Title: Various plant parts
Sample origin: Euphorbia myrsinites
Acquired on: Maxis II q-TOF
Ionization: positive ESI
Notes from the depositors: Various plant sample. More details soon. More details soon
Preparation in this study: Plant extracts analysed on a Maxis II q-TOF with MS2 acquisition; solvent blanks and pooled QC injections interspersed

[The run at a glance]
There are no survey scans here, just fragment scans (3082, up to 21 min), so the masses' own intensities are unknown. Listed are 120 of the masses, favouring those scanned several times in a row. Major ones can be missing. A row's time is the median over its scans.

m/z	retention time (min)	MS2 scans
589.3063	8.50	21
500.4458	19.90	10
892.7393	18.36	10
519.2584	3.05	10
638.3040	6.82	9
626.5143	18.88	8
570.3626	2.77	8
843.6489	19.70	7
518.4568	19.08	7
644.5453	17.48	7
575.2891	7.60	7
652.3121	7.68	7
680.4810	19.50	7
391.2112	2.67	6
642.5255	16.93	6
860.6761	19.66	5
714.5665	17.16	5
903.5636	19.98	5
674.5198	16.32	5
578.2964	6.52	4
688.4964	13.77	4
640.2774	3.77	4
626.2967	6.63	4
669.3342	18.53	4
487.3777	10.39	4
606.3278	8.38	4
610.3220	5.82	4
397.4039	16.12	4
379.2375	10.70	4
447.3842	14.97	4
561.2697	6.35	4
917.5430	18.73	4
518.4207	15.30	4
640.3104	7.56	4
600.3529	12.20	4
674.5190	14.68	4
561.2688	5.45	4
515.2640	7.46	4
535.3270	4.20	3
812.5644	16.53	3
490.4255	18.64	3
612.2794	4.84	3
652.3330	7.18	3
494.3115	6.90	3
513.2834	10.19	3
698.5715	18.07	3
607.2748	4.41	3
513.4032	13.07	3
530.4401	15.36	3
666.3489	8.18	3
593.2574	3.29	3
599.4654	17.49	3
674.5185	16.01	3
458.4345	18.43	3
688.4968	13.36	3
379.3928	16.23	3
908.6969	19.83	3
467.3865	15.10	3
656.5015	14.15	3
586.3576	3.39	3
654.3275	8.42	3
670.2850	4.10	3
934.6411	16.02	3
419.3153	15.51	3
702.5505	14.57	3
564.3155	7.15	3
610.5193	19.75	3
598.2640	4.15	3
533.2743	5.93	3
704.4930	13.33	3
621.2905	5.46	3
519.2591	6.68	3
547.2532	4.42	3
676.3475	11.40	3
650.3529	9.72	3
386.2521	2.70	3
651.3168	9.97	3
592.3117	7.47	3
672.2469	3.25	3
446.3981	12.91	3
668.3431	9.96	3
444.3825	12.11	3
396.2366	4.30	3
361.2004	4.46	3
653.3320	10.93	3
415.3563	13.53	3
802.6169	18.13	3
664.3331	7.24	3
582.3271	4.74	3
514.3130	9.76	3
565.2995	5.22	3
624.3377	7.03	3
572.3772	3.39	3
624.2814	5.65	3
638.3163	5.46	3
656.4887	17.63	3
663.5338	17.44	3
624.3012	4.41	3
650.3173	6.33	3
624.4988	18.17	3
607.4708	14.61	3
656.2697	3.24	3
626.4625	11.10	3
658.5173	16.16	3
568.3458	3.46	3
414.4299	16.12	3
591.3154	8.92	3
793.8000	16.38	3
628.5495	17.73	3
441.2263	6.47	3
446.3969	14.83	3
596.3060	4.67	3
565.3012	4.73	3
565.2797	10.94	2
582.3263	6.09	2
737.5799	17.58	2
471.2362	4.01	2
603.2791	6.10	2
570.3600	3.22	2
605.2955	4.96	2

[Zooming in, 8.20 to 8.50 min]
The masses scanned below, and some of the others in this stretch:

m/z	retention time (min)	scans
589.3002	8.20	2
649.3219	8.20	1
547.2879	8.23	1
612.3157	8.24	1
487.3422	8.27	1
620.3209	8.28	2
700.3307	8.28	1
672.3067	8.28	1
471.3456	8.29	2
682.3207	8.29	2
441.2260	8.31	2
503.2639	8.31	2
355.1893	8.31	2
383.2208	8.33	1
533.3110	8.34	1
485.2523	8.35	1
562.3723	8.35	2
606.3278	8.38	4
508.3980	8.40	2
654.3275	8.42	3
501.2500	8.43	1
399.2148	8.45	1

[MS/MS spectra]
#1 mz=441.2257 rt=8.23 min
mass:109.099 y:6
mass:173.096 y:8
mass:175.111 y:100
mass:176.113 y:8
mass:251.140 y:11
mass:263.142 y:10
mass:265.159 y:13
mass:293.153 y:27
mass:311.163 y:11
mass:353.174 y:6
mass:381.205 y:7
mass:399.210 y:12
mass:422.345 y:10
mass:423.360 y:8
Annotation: Best ion formula, uncertain: C26H33O6+.
Peaks: 173.096 = C12H13O+; 175.111 = C12H15O+; 263.142 = C19H19O+; 293.153 = C20H21O2+; 311.163 = C20H23O3+; 353.174 = C22H25O4+ (loss of C4H8O2); 381.205 = C24H29O4+ (loss of C2H4O2)

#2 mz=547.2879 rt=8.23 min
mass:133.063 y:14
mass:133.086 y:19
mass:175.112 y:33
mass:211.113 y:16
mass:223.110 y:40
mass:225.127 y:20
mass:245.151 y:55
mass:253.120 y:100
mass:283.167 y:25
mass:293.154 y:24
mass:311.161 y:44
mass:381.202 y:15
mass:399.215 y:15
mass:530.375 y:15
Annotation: Best ion formula, uncertain: C30H43O9+.
Peaks: 175.112 = C12H15O+; 223.110 = C16H15O+; 225.127 = C16H17O+; 245.151 = C16H21O2+; 253.120 = C17H17O2+; 283.167 = C19H23O2+; 293.154 = C20H21O2+; 399.215 = C24H31O5+

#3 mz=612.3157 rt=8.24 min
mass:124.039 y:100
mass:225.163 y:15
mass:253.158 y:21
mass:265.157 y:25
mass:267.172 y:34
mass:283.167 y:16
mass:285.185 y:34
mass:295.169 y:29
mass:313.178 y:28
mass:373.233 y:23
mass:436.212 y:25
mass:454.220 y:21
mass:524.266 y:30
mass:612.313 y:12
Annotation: Best ion formula, uncertain: C34H46NO9+.
Peaks: 225.163 = C17H21+; 253.158 = C18H21O+; 265.157 = C19H21O+; 267.172 = C19H23O+; 283.167 = C19H23O2+; 285.185 = C19H25O2+; 295.169 = C20H23O2+; 313.178 = C20H25O3+; 373.233 = C23H33O4+; 436.212 = C26H30NO5+; 454.220 = C26H32NO6+; 612.313 = precursor

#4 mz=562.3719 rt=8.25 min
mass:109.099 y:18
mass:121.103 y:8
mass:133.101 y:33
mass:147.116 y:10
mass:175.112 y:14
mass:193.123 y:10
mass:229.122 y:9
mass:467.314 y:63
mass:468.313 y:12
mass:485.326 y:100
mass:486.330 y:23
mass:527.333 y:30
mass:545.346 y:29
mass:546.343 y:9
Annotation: Ion C32H52NO7+, likely [M+NH4]+ of C32H48O7; structure open.
Peaks: 147.116 = C11H15+; 229.122 = C15H17O2+; 467.314 = C30H43O4+; 485.326 = C30H45O5+ (loss of C2H7NO2); 527.333 = C32H47O6+ (loss of H2O + NH3); 545.346 = C32H49O7+ (loss of NH3); 546.343 = C31H48NO7+ (loss of CH4)

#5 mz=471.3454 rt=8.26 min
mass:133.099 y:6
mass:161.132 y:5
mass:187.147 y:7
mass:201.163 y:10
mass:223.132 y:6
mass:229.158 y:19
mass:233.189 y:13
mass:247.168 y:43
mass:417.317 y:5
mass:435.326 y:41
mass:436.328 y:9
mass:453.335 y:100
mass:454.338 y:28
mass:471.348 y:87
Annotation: Composition C30H47O4+; not identified further. Likely class: Prenol lipids.
Peaks: 187.147 = C14H19+; 201.163 = C15H21+; 223.132 = C13H19O3+; 229.158 = C16H21O+; 233.189 = C16H25O+; 247.168 = C16H23O2+; 435.326 = C30H43O2+ (loss of 2 H2O); 453.335 = C30H45O3+ (loss of H2O); 471.348 = precursor

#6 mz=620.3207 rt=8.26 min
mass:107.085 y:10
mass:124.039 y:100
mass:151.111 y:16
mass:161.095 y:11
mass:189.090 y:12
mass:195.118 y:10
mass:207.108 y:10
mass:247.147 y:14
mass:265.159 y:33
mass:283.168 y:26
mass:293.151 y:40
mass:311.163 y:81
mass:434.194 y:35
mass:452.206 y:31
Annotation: Low-mass fragments fit 151.111 C10H15O+, 107.085 C8H11+.

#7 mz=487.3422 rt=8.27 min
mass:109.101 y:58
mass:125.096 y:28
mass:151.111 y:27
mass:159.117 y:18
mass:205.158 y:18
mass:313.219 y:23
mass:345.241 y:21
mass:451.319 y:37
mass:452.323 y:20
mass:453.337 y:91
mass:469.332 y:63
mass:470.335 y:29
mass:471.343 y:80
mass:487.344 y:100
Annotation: Neutral losses: H2O to 469.332, 2 H2O to 451.319. Low-mass fragments fit 159.117 C12H15+, 125.096 C8H13O+, 109.101 C8H13+.

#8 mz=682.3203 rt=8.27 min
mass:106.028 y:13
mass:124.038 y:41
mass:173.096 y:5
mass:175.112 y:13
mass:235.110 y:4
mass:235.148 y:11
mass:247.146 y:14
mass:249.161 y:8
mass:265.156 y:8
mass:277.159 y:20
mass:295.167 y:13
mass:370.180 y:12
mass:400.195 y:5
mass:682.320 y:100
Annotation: Best ion formula, uncertain: C37H48NO11+. Another ion of the same compound would help confirm this.
Peaks: 106.028 = C6H4NO+; 124.038 = C6H6NO2+; 235.110 = C17H15O+; 235.148 = C18H19+; 247.146 = C19H19+; 265.156 = C19H21O+; 277.159 = C20H21O+; 295.167 = C20H23O2+; 370.180 = C25H24NO2+; 400.195 = C19H30NO8+; 682.320 = precursor

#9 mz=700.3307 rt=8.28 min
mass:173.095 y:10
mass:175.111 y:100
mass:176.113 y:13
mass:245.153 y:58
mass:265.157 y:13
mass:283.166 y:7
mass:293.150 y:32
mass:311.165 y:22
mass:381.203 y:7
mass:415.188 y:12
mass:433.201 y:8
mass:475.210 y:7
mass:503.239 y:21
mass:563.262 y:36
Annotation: Best ion formula, uncertain: C37H50NO12+.
Peaks: 173.095 = C12H13O+; 175.111 = C12H15O+; 245.153 = C16H21O2+; 265.157 = C19H21O+; 381.203 = C24H29O4+; 415.188 = C27H27O4+; 433.201 = C27H29O5+; 475.210 = C29H31O6+; 503.239 = C31H35O6+; 563.262 = C33H39O8+

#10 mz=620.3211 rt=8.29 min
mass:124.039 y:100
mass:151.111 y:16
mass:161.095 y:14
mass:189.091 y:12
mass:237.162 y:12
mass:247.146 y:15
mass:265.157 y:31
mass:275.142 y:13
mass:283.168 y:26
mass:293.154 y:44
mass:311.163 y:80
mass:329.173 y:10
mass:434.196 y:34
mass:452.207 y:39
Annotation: Low-mass fragments fit 124.039 C6H6NO2+. Formula candidates: C36H46NO8+ 0.33.

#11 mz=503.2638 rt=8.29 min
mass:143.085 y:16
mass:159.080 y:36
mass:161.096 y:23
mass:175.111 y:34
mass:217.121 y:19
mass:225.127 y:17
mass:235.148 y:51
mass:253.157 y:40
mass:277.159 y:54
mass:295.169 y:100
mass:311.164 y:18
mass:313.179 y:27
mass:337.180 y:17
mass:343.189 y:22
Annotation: Composition C28H39O8+; not identified further. Likely class: Prenol lipids.
Peaks: 143.085 = C11H11+; 159.080 = C11H11O+; 161.096 = C11H13O+; 175.111 = C12H15O+; 217.121 = C14H17O2+; 225.127 = C16H17O+; 235.148 = C18H19+; 253.157 = C18H21O+; 277.159 = C20H21O+; 295.169 = C20H23O2+; 311.164 = C20H23O3+; 313.179 = C20H25O3+; 337.180 = C22H25O3+; 343.189 = C21H27O4+

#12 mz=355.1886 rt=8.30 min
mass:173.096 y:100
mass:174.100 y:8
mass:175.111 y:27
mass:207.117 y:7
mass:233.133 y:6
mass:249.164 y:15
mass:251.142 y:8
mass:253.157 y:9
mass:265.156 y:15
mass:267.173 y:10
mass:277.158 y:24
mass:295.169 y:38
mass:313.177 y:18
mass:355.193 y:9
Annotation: Ion C22H27O4+, likely [M+H]+ of C22H26O4; structure open. Likely class: Steroids and steroid derivatives.
Possible structures for C22H26O4 [M+H]+ (probability): C#CC1(OC(C)=O)CCC2C3CC(=O)C4=CC(=O)CCC4C3CCC21C, p=10%; CC(=O)OC1(C(C)=O)CCC2C3CCC4=CC(=O)CCC4=C3C=CC21C, p=9%; not listed, p=81%
Peaks: 173.096 = C12H13O+; 175.111 = C12H15O+; 233.133 = C18H17+; 249.164 = C19H21+; 251.142 = C18H19O+; 253.157 = C18H21O+; 265.156 = C19H21O+ (loss of C3H6O3); 267.173 = C19H23O+ (loss of C3H4O3); 277.158 = C20H21O+ (loss of C2H6O3); 295.169 = C20H23O2+ (loss of C2H4O2); 313.177 = C20H25O3+ (loss of C2H2O); 355.193 = precursor

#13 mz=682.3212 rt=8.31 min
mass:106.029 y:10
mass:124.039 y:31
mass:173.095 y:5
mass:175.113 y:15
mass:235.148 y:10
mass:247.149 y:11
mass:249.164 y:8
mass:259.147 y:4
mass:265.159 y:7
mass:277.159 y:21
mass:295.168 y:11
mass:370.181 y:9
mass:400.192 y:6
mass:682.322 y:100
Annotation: Best ion formula, uncertain: C37H48NO11+. Another ion of the same compound would help confirm this.
Peaks: 106.029 = C6H4NO+; 124.039 = C6H6NO2+; 173.095 = C12H13O+; 235.148 = C18H19+; 249.164 = C19H21+; 259.147 = C20H19+; 265.159 = C19H21O+; 295.168 = C20H23O2+; 682.322 = precursor

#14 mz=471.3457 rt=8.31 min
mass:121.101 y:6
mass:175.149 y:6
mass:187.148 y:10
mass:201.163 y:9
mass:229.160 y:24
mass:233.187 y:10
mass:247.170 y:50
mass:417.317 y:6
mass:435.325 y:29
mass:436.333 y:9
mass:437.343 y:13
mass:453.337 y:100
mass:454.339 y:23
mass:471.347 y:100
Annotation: Composition C30H47O4+; not identified further. Likely class: Prenol lipids.
Peaks: 187.148 = C14H19+; 201.163 = C15H21+; 435.325 = C30H43O2+ (loss of 2 H2O); 453.337 = C30H45O3+ (loss of H2O); 471.347 = precursor

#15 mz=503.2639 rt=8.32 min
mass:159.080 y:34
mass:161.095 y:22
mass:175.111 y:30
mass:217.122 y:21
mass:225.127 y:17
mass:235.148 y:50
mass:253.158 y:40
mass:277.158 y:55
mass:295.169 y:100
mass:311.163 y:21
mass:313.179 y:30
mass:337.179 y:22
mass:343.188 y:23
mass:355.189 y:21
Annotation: Composition C28H39O8+; not identified further. Likely class: Prenol lipids.
Peaks: 159.080 = C11H11O+; 161.095 = C11H13O+; 175.111 = C12H15O+; 217.122 = C14H17O2+; 225.127 = C16H17O+; 235.148 = C18H19+; 253.158 = C18H21O+; 277.158 = C20H21O+; 295.169 = C20H23O2+; 311.163 = C20H23O3+; 313.179 = C20H25O3+; 337.179 = C22H25O3+; 343.188 = C21H27O4+; 355.189 = C22H27O4+

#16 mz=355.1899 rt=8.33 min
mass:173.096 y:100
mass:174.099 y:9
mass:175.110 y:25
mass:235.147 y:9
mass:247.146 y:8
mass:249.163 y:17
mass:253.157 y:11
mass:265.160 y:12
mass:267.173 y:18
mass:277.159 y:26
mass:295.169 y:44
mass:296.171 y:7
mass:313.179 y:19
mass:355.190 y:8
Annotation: Composition C22H27O4+; not identified further. Likely class: Steroids and steroid derivatives.
Peaks: 173.096 = C12H13O+; 235.147 = C18H19+; 247.146 = C19H19+; 249.163 = C19H21+; 253.157 = C18H21O+; 267.173 = C19H23O+ (loss of C3H4O3); 277.159 = C20H21O+ (loss of C2H6O3); 295.169 = C20H23O2+ (loss of C2H4O2); 313.179 = C20H25O3+ (loss of C2H2O); 355.190 = precursor

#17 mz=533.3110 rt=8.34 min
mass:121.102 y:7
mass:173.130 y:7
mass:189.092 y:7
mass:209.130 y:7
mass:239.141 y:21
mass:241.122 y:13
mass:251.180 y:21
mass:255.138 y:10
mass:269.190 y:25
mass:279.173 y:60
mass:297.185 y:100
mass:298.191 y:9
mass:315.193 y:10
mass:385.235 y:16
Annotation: Best ion formula, uncertain: C30H45O8+. Likely class: Prenol lipids.
Peaks: 239.141 = C17H19O+; 241.122 = C16H17O2+; 269.190 = C19H25O+; 279.173 = C20H23O+; 297.185 = C20H25O2+; 315.193 = C20H27O3+; 385.235 = C24H33O4+

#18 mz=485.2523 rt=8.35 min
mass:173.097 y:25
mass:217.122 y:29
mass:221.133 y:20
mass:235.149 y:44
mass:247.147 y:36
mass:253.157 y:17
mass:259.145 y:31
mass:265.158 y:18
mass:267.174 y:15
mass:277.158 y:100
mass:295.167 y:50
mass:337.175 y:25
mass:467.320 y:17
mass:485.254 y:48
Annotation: Composition C28H37O7+; not identified further.
Peaks: 217.122 = C14H17O2+; 221.133 = C17H17+; 247.147 = C19H19+; 253.157 = C18H21O+; 265.158 = C19H21O+; 267.174 = C19H23O+; 277.158 = C20H21O+; 295.167 = C20H23O2+; 485.254 = precursor

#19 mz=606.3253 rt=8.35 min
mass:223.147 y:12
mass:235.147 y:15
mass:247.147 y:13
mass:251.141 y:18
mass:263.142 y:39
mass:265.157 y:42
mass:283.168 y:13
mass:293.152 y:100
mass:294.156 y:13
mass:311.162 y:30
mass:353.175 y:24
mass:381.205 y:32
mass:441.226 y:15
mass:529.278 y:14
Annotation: Ion C32H48NO10+, likely [M+NH4]+ of C32H44O10; structure open.
Peaks: 223.147 = C17H19+; 235.147 = C18H19+; 247.147 = C19H19+; 251.141 = C18H19O+; 263.142 = C19H19O+; 265.157 = C19H21O+; 283.168 = C19H23O2+; 293.152 = C20H21O2+; 311.162 = C20H23O3+; 353.175 = C22H25O4+; 381.205 = C24H29O4+; 441.226 = C26H33O6+; 529.278 = C30H41O8+ (loss of C2H7NO2)

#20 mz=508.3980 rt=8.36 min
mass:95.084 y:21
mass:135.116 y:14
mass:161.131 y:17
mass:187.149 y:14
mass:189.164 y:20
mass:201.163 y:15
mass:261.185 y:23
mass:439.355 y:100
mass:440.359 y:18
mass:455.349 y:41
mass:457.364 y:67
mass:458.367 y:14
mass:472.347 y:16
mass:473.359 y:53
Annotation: Ion C30H54NO5+, likely [M+NH4]+ of C30H50O5; structure open.

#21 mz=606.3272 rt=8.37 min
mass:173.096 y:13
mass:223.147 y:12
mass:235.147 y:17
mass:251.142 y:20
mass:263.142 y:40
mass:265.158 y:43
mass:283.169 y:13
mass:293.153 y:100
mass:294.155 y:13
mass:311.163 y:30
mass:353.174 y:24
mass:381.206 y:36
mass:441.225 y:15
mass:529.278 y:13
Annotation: Ion C32H48NO10+, likely [M+NH4]+ of C32H44O10; structure open.
Peaks: 173.096 = C12H13O+; 223.147 = C17H19+; 235.147 = C18H19+; 251.142 = C18H19O+; 263.142 = C19H19O+; 265.158 = C19H21O+; 283.169 = C19H23O2+; 293.153 = C20H21O2+; 311.163 = C20H23O3+; 353.174 = C22H25O4+; 381.206 = C24H29O4+; 441.225 = C26H33O6+; 529.278 = C30H41O8+ (loss of C2H7NO2)

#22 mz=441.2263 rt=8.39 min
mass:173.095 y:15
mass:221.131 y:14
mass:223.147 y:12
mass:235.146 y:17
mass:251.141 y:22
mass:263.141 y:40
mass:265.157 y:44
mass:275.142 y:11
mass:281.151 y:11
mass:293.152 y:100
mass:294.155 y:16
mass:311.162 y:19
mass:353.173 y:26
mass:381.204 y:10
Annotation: Composition C26H33O6+; not identified further.
Peaks: 173.095 = C12H13O+; 221.131 = C17H17+; 223.147 = C17H19+; 235.146 = C18H19+; 251.141 = C18H19O+; 263.141 = C19H19O+; 265.157 = C19H21O+; 275.142 = C20H19O+; 281.151 = C19H21O2+; 293.152 = C20H21O2+; 311.162 = C20H23O3+; 353.173 = C22H25O4+ (loss of C4H8O2); 381.204 = C24H29O4+ (loss of C2H4O2)

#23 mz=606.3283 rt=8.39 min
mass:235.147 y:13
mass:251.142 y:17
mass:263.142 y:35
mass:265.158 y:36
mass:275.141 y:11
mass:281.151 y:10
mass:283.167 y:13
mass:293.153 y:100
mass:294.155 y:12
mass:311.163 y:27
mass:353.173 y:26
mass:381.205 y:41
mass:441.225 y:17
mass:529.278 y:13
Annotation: Ion C32H48NO10+, likely [M+NH4]+ of C32H44O10; structure open.
Peaks: 235.147 = C18H19+; 251.142 = C18H19O+; 263.142 = C19H19O+; 265.158 = C19H21O+; 275.141 = C20H19O+; 281.151 = C19H21O2+; 283.167 = C19H23O2+; 293.153 = C20H21O2+; 311.163 = C20H23O3+; 353.173 = C22H25O4+; 381.205 = C24H29O4+; 441.225 = C26H33O6+; 529.278 = C30H41O8+ (loss of C2H7NO2)

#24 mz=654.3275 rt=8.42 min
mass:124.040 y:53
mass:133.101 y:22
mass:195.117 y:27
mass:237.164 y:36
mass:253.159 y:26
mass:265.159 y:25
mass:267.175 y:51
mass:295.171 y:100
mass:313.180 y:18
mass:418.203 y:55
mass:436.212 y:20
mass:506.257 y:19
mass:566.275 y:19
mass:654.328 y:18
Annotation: Low-mass fragments fit 124.040 C6H6NO2+.

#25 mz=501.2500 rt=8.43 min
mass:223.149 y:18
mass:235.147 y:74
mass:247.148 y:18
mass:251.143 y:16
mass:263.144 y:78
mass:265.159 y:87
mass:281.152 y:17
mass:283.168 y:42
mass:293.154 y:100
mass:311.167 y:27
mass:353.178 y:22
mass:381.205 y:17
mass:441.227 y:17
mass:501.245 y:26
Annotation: Composition C28H37O8+; not identified further.
Peaks: 235.147 = C18H19+; 247.148 = C19H19+; 251.143 = C18H19O+; 265.159 = C19H21O+; 281.152 = C19H21O2+; 283.168 = C19H23O2+; 293.154 = C20H21O2+; 311.167 = C13H27O8+; 381.205 = C24H29O4+; 441.227 = C26H33O6+ (loss of C2H4O2); 501.245 = precursor

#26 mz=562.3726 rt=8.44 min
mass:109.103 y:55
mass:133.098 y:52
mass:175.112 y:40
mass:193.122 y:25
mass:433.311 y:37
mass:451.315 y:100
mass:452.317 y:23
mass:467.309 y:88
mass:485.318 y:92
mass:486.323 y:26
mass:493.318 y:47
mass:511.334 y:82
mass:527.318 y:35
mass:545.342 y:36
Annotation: Best ion formula, uncertain: C32H52NO7+. This scan alone may not settle the call.

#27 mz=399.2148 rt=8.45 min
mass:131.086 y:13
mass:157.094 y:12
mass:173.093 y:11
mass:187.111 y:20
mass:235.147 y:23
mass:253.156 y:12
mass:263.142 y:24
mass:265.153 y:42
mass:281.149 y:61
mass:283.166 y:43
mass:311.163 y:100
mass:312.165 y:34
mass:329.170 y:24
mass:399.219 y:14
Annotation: Best ion formula, uncertain: C24H31O5+. This scan alone may not settle the call.

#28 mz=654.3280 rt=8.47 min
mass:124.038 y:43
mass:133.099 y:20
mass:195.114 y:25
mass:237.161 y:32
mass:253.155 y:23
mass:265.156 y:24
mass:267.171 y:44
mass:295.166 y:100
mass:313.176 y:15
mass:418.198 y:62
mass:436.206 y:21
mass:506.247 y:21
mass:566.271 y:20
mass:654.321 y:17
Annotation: Ion C36H48NO10+, likely [M+H]+ of C36H47NO10; structure open.
Peaks: 124.038 = C6H6NO2+; 237.161 = C18H21+; 265.156 = C19H21O+; 295.166 = C20H23O2+; 418.198 = C26H28NO4+; 436.206 = C23H32O8+•; 506.247 = C27H38O9+•; 566.271 = C32H40NO8+ (loss of C4H8O2); 654.321 = precursor

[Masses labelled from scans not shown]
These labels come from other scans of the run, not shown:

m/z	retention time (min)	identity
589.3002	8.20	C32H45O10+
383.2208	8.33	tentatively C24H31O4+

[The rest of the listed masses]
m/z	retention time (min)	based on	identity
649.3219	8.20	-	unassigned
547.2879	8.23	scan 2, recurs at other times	tentatively C30H43O9+ (perhaps background, or a peak's tail)
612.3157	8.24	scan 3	tentatively C34H46NO9+
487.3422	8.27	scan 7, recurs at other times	unassigned (perhaps background, or a peak's tail)
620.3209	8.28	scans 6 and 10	unassigned
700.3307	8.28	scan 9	tentatively C37H50NO12+
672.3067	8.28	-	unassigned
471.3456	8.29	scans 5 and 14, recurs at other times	C30H47O4+ (perhaps background, or a peak's tail)
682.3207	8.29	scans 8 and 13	tentatively C37H48NO11+
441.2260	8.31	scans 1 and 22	tentatively C26H33O6+
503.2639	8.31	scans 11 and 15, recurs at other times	C28H39O8+ (perhaps background, or a peak's tail)
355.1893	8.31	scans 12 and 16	probably C22H26O4 [M+H]+
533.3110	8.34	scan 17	tentatively C30H45O8+
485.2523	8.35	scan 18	C28H37O7+
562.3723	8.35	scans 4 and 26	probably C32H48O7 [M+NH4]+
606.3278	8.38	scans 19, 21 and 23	probably C32H44O10 [M+NH4]+
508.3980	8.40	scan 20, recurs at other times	probably C30H50O5 [M+NH4]+ (perhaps background, or a peak's tail)
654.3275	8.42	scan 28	probably C36H47NO10 [M+H]+
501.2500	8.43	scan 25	C28H37O8+
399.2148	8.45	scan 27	tentatively C24H31O5+